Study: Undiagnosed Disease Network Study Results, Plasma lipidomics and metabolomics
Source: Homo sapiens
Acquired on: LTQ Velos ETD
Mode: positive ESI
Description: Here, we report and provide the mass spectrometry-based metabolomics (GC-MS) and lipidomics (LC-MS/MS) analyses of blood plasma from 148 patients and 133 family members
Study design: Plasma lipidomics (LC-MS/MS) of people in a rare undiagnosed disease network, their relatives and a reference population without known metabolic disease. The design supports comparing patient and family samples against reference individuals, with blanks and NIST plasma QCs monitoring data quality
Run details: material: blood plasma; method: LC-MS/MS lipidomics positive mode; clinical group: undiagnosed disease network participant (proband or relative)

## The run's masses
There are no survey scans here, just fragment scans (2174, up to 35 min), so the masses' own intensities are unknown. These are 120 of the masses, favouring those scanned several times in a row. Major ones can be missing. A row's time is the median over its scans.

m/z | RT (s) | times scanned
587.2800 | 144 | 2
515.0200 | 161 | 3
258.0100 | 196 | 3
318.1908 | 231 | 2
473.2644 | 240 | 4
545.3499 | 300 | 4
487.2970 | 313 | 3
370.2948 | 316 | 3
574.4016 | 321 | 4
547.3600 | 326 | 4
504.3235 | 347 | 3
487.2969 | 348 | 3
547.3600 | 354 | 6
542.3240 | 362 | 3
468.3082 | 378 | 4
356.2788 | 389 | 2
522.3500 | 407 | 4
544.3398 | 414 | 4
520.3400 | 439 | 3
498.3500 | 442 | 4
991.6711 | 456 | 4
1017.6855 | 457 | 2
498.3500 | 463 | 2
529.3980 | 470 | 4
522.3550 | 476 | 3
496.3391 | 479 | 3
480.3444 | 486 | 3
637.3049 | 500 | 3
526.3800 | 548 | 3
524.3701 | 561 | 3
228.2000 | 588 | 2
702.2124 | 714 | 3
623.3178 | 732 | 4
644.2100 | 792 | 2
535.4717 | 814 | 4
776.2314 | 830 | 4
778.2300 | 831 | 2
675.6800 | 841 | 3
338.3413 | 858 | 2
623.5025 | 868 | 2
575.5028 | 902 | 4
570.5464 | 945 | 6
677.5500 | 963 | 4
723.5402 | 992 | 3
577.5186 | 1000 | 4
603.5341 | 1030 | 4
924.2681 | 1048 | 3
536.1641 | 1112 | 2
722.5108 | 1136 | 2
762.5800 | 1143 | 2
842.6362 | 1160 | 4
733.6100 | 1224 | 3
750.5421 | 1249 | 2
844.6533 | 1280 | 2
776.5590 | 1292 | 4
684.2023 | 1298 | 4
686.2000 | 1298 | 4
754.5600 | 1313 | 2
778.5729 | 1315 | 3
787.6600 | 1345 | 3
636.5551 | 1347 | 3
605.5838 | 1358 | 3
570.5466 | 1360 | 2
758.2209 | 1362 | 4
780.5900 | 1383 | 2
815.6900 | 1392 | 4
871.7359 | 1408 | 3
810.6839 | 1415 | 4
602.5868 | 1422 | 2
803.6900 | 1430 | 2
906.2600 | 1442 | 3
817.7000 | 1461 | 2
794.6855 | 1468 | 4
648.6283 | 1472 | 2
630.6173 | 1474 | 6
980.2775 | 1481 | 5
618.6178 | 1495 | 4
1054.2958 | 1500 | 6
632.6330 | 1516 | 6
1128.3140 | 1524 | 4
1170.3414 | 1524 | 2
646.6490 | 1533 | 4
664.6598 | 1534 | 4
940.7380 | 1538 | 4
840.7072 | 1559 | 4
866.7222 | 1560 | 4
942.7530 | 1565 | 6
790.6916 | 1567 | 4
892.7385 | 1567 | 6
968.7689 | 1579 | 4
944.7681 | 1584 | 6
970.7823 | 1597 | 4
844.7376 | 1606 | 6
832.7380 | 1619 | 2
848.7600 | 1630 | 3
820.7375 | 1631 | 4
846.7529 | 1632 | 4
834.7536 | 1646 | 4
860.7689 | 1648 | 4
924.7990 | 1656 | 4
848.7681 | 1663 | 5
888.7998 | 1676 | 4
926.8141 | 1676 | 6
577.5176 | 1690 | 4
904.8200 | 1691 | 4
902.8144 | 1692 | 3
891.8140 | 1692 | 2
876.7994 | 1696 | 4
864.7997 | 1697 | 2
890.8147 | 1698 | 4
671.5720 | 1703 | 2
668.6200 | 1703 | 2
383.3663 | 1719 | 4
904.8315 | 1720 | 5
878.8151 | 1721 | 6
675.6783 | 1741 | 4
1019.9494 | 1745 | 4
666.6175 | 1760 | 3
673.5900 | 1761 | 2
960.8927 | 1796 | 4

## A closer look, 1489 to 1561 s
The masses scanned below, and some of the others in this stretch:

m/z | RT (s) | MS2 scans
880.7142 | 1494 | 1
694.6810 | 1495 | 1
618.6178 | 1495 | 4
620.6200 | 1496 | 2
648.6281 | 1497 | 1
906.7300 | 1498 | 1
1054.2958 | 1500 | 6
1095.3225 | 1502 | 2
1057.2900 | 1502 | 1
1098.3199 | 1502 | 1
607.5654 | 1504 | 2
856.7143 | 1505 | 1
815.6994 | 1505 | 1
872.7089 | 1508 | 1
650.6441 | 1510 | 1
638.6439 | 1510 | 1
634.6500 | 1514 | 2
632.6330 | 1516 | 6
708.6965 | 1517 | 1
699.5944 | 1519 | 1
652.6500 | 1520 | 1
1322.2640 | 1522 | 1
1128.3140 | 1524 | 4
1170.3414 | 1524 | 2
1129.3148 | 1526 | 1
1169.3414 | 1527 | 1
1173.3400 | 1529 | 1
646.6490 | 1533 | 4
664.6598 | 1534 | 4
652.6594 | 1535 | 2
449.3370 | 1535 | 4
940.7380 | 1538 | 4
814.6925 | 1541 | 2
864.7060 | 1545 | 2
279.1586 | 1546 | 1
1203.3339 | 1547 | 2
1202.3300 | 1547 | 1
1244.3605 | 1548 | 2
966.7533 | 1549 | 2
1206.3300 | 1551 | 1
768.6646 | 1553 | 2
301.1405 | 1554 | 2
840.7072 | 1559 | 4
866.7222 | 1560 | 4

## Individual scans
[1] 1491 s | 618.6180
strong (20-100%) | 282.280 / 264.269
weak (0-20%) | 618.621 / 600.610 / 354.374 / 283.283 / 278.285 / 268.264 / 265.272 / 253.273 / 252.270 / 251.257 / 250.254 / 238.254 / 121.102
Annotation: The fragments point to ceramide: Cer 18:1;O2/23:0, C41H81NO3, [M+H-H2O]+.
Annotated peaks: m/z 252.270 C17H34N+ | m/z 264.269 C18H34N+ | m/z 282.280 C18H36NO+ | m/z 618.621 C41H80NO2+ (precursor)

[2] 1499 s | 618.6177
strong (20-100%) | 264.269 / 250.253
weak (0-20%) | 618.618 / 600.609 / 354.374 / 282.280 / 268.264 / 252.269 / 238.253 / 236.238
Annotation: Cer 41:1;O2, C41H81NO3, [M+H-H2O]+; ceramide by its class-specific fragments.
Annotated peaks: m/z 250.253 C17H32N+ | m/z 252.269 C17H34N+ | m/z 264.269 C18H34N+ | m/z 268.264 C17H34NO+ | m/z 282.280 C18H36NO+ | m/z 618.618 C41H80NO2+ (precursor)

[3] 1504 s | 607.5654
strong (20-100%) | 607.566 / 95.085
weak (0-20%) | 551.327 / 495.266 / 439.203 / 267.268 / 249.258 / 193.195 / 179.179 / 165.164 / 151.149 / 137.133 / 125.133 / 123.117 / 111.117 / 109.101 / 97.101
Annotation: Ion formula C39H75O4+; adduct and structure open. Class: Glycerolipids.
Annotated peaks: m/z 95.085 C7H11+ | m/z 97.101 C7H13+ | m/z 109.101 C8H13+ | m/z 111.117 C8H15+ | m/z 123.117 C9H15+ | m/z 125.133 C9H17+ | m/z 137.133 C10H17+ | m/z 151.149 C11H19+ | m/z 165.164 C12H21+ | m/z 179.179 C13H23+ | m/z 249.258 C18H33+ | m/z 267.268 C18H35O+ | m/z 607.566 C39H75O4+ (precursor)

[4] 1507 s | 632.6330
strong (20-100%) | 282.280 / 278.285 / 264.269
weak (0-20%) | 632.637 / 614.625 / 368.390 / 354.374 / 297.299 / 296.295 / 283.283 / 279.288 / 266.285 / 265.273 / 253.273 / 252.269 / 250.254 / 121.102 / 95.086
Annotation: Ion formula C42H82NO2+; adduct and structure open.
Annotated peaks: m/z 252.269 C17H34N+ | m/z 264.269 C18H34N+ | m/z 266.285 C18H36N+ | m/z 278.285 C19H36N+ | m/z 282.280 C18H36NO+ | m/z 296.295 C19H38NO+ | m/z 632.637 C42H82NO2+ (precursor)

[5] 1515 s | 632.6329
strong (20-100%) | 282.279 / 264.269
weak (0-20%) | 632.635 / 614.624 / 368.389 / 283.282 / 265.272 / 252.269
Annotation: Lipid: Cer 18:1;O2/24:0 (C42H83NO3, [M+H-H2O]+).
Annotated peaks: m/z 252.269 C17H34N+ | m/z 264.269 C18H34N+ | m/z 282.279 C18H36NO+ | m/z 632.635 C42H82NO2+ (precursor)

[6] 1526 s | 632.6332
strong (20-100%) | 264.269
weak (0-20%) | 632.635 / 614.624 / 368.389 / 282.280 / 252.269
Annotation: Lipid: Cer 18:1;O2/24:0 (C42H83NO3, [M+H-H2O]+). Double-bond positions are not determined.
Annotated peaks: m/z 252.269 C17H34N+ | m/z 264.269 C18H34N+ | m/z 282.280 C18H36NO+ | m/z 632.635 C42H82NO2+ (precursor)

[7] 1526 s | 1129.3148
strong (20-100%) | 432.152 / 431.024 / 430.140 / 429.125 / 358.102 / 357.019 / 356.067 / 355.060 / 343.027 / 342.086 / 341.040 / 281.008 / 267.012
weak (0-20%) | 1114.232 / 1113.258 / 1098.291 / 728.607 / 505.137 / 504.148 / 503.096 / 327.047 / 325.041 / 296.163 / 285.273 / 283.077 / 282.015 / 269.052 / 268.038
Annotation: Reads as siloxane background ion. This scan alone may not settle the call.

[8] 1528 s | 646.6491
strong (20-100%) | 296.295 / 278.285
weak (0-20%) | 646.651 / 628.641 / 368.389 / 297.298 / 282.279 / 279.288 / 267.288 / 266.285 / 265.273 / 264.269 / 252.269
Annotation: Ion formula C43H84NO2+; adduct and structure open. Class: Sphingolipids.
Annotated peaks: m/z 264.269 C18H34N+ | m/z 266.285 C18H36N+ | m/z 278.285 C19H36N+ | m/z 296.295 C19H38NO+ | m/z 646.651 C43H84NO2+ (precursor)

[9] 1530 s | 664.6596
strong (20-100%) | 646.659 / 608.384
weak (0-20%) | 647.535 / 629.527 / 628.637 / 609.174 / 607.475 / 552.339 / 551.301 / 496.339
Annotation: Ion formula C43H86NO3+; adduct and structure open. This scan alone may not settle the call. Some main peaks are unassigned, so the spectrum may be mixed.

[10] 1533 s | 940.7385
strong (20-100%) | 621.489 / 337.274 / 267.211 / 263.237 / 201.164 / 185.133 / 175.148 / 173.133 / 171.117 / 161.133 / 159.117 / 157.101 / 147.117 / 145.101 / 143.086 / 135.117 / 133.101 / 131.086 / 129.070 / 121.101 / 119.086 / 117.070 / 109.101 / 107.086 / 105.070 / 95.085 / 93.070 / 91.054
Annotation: Likely formula C61H94O6 ([M+NH4]+, ion C61H98NO6+). Class: Glycerolipids.
Annotated peaks: m/z 91.054 C7H7+ | m/z 93.070 C7H9+ | m/z 95.085 C7H11+ | m/z 105.070 C8H9+ | m/z 107.086 C8H11+ | m/z 109.101 C8H13+ | m/z 117.070 C9H9+ | m/z 119.086 C9H11+ | m/z 121.101 C9H13+ | m/z 129.070 C10H9+ | m/z 131.086 C10H11+ | m/z 133.101 C10H13+ | m/z 135.117 C10H15+ | m/z 143.086 C11H11+ | m/z 145.101 C11H13+ | m/z 147.117 C11H15+ | m/z 157.101 C12H13+ | m/z 159.117 C12H15+ | m/z 161.133 C12H17+ | m/z 171.117 C13H15+ | m/z 173.133 C13H17+ | m/z 175.148 C13H19+ | m/z 185.133 C14H17+ | m/z 201.164 C15H21+ | m/z 263.237 C18H31O+ | m/z 267.211 C20H27+ | m/z 337.274 C21H37O3+ | m/z 621.489 C41H65O4+

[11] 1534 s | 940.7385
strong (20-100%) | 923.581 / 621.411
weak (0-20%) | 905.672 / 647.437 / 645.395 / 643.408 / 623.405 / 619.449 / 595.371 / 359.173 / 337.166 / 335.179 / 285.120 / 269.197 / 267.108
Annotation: Tentative composition C61H98NO6+.

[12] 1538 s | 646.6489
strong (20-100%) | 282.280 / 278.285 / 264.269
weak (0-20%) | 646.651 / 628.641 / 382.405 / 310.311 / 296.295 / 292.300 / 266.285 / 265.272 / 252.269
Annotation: [M+H-H2O]+ of Cer 18:1;O2/25:0, C43H85NO3 (rule-based lipid annotation). Double-bond positions are not determined.
Annotated peaks: m/z 252.269 C17H34N+ | m/z 264.269 C18H34N+ | m/z 278.285 C19H36N+ | m/z 282.280 C18H36NO+ | m/z 292.300 C20H38N+ | m/z 296.295 C19H38NO+ | m/z 646.651 C43H84NO2+ (precursor)

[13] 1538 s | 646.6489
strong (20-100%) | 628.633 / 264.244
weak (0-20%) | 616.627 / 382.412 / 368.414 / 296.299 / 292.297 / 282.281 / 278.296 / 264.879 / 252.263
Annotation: Tentative composition C43H84NO2+. This scan alone may not settle the call.

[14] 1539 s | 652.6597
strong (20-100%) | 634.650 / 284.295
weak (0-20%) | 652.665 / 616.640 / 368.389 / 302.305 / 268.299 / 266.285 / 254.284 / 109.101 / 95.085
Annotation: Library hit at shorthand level: Cer 42:0;O2 | C42H85NO3 | [M+H]+.
Annotated peaks: m/z 95.085 C7H11+ | m/z 109.101 C8H13+ | m/z 254.284 C17H36N+ | m/z 266.285 C18H36N+ | m/z 268.299 C18H38N+ | m/z 284.295 C18H38NO+ | m/z 302.305 C18H40NO2+ | m/z 368.389 C24H50NO+ | m/z 616.640 C42H82NO+ (loss of 2 H2O) | m/z 634.650 C42H84NO2+ (loss of H2O) | m/z 652.665 C42H86NO3+ (precursor)

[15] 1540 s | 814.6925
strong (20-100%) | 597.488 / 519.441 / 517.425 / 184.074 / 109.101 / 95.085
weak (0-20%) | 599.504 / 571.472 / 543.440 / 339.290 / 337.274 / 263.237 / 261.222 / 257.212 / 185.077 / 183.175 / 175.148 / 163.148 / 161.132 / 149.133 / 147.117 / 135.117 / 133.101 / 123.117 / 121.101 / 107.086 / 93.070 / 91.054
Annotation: Level 3: TG 48:5 | C51H88O6 | [M+NH4]+.
Annotated peaks: m/z 91.054 C7H7+ | m/z 93.070 C7H9+ | m/z 95.085 C7H11+ | m/z 107.086 C8H11+ | m/z 109.101 C8H13+ | m/z 121.101 C9H13+ | m/z 123.117 C9H15+ | m/z 133.101 C10H13+ | m/z 135.117 C10H15+ | m/z 147.117 C11H15+ | m/z 149.133 C11H17+ | m/z 161.132 C12H17+ | m/z 163.148 C12H19+ | m/z 175.148 C13H19+ | m/z 183.175 C12H23O+ | m/z 257.212 C15H29O3+ | m/z 261.222 C18H29O+ | m/z 263.237 C18H31O+ | m/z 337.274 C21H37O3+ | m/z 339.290 C21H39O3+ | m/z 517.425 C33H57O4+ | m/z 519.441 C33H59O4+ | m/z 543.440 C35H59O4+ | m/z 571.472 C37H63O4+ | m/z 597.488 C39H65O4+ | m/z 599.504 C39H67O4+

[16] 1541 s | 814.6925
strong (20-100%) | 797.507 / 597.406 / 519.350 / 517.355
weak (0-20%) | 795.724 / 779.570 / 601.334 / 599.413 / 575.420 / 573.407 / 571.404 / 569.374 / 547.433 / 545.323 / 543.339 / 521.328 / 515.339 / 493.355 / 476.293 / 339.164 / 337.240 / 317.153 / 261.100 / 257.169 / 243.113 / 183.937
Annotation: Tentative composition C51H92NO6+. This scan alone may not settle the call. Some main peaks are unassigned, so the spectrum may be mixed.

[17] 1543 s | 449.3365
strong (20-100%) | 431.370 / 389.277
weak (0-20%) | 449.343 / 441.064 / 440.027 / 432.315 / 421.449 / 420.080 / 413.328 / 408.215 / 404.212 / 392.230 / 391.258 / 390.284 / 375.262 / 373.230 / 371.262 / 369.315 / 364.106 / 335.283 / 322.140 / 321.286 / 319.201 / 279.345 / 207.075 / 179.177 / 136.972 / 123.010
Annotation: Tentative composition C26H45N2O4+. This scan alone may not settle the call. Some main peaks are unassigned, so the spectrum may be mixed.

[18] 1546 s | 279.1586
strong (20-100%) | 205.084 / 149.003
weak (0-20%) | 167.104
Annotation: Tentative composition C16H23O4+. Some main peaks are unassigned, so the spectrum may be mixed.

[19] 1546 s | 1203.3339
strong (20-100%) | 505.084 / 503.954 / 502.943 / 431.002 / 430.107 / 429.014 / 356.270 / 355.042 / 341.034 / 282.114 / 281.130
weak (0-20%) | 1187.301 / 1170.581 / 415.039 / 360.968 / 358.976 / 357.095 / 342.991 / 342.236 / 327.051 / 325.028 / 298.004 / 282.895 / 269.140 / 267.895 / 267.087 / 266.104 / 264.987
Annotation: Reads as siloxane background ion. This scan alone may not settle the call.

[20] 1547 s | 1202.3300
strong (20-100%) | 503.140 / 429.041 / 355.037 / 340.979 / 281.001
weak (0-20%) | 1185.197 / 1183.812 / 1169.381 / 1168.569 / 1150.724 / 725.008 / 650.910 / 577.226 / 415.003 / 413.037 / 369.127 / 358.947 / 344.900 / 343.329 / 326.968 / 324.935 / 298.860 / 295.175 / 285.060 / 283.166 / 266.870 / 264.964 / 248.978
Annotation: Reads as siloxane background ion. This scan alone may not settle the call.

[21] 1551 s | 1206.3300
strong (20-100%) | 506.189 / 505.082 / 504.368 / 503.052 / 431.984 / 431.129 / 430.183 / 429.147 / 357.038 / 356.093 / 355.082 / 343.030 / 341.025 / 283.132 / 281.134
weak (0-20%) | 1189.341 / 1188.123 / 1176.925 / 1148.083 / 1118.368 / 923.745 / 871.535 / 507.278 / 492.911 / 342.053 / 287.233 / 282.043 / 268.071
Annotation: Reads as siloxane background ion. This scan alone may not settle the call.

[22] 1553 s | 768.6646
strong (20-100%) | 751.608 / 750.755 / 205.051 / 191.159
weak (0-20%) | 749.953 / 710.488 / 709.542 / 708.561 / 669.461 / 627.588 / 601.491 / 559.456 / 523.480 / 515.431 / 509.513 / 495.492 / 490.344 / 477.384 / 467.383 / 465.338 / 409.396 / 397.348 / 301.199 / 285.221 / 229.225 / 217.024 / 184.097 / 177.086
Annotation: Tentative composition C53H86NO2+. This scan alone may not settle the call.

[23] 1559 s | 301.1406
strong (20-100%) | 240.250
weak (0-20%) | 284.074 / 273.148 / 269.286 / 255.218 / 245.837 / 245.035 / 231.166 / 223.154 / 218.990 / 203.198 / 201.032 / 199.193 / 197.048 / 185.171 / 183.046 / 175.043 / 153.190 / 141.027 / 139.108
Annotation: Tentative composition C16H22NaO4+. This scan alone may not settle the call. Some main peaks are unassigned, so the spectrum may be mixed.

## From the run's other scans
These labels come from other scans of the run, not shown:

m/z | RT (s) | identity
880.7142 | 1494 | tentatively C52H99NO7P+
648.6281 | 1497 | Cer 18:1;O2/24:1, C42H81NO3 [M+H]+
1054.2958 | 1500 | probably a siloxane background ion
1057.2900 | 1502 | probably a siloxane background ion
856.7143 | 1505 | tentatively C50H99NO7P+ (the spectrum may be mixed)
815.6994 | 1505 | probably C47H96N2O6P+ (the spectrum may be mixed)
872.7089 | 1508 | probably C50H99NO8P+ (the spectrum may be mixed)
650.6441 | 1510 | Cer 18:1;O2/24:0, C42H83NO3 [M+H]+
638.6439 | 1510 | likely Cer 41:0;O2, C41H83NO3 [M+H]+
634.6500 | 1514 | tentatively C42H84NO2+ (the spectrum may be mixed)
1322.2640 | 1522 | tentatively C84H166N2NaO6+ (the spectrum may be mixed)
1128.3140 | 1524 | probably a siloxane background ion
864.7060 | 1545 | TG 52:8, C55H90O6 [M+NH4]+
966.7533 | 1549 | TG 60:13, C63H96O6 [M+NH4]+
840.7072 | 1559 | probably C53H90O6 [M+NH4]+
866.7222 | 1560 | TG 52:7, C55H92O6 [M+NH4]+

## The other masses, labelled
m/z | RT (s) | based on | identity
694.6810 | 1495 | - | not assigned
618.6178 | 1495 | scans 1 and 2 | Cer 18:1;O2/23:0, C41H81NO3 [M+H-H2O]+
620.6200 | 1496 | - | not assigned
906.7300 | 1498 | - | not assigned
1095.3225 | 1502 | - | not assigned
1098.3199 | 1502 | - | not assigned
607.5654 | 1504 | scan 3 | C39H75O4+
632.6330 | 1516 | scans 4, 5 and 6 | Cer 18:1;O2/24:0, C42H83NO3 [M+H-H2O]+
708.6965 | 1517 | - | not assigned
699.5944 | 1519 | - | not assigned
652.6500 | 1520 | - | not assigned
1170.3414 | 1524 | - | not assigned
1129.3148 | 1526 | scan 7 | probably a siloxane background ion
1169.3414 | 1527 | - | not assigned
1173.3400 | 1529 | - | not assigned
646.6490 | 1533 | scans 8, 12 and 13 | Cer 18:1;O2/25:0, C43H85NO3 [M+H-H2O]+
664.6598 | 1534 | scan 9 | probably C43H86NO3+ (the spectrum may be mixed)
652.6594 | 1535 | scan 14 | putatively Cer 42:0;O2, C42H85NO3 [M+H]+
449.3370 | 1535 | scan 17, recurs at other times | tentatively C26H45N2O4+ (the spectrum may be mixed) (perhaps background, or a peak's tail)
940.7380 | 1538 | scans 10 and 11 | probably C61H94O6 [M+NH4]+
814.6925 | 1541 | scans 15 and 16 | TG 48:5, C51H88O6 [M+NH4]+
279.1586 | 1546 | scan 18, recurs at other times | tentatively C16H23O4+ (the spectrum may be mixed) (perhaps background, or a peak's tail)
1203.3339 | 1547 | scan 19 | probably a siloxane background ion
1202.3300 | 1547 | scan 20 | probably a siloxane background ion
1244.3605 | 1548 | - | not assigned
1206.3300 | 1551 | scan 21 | probably a siloxane background ion
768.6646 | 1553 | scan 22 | tentatively C53H86NO2+
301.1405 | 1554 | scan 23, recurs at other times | tentatively C16H22NaO4+ (the spectrum may be mixed) (perhaps background, or a peak's tail)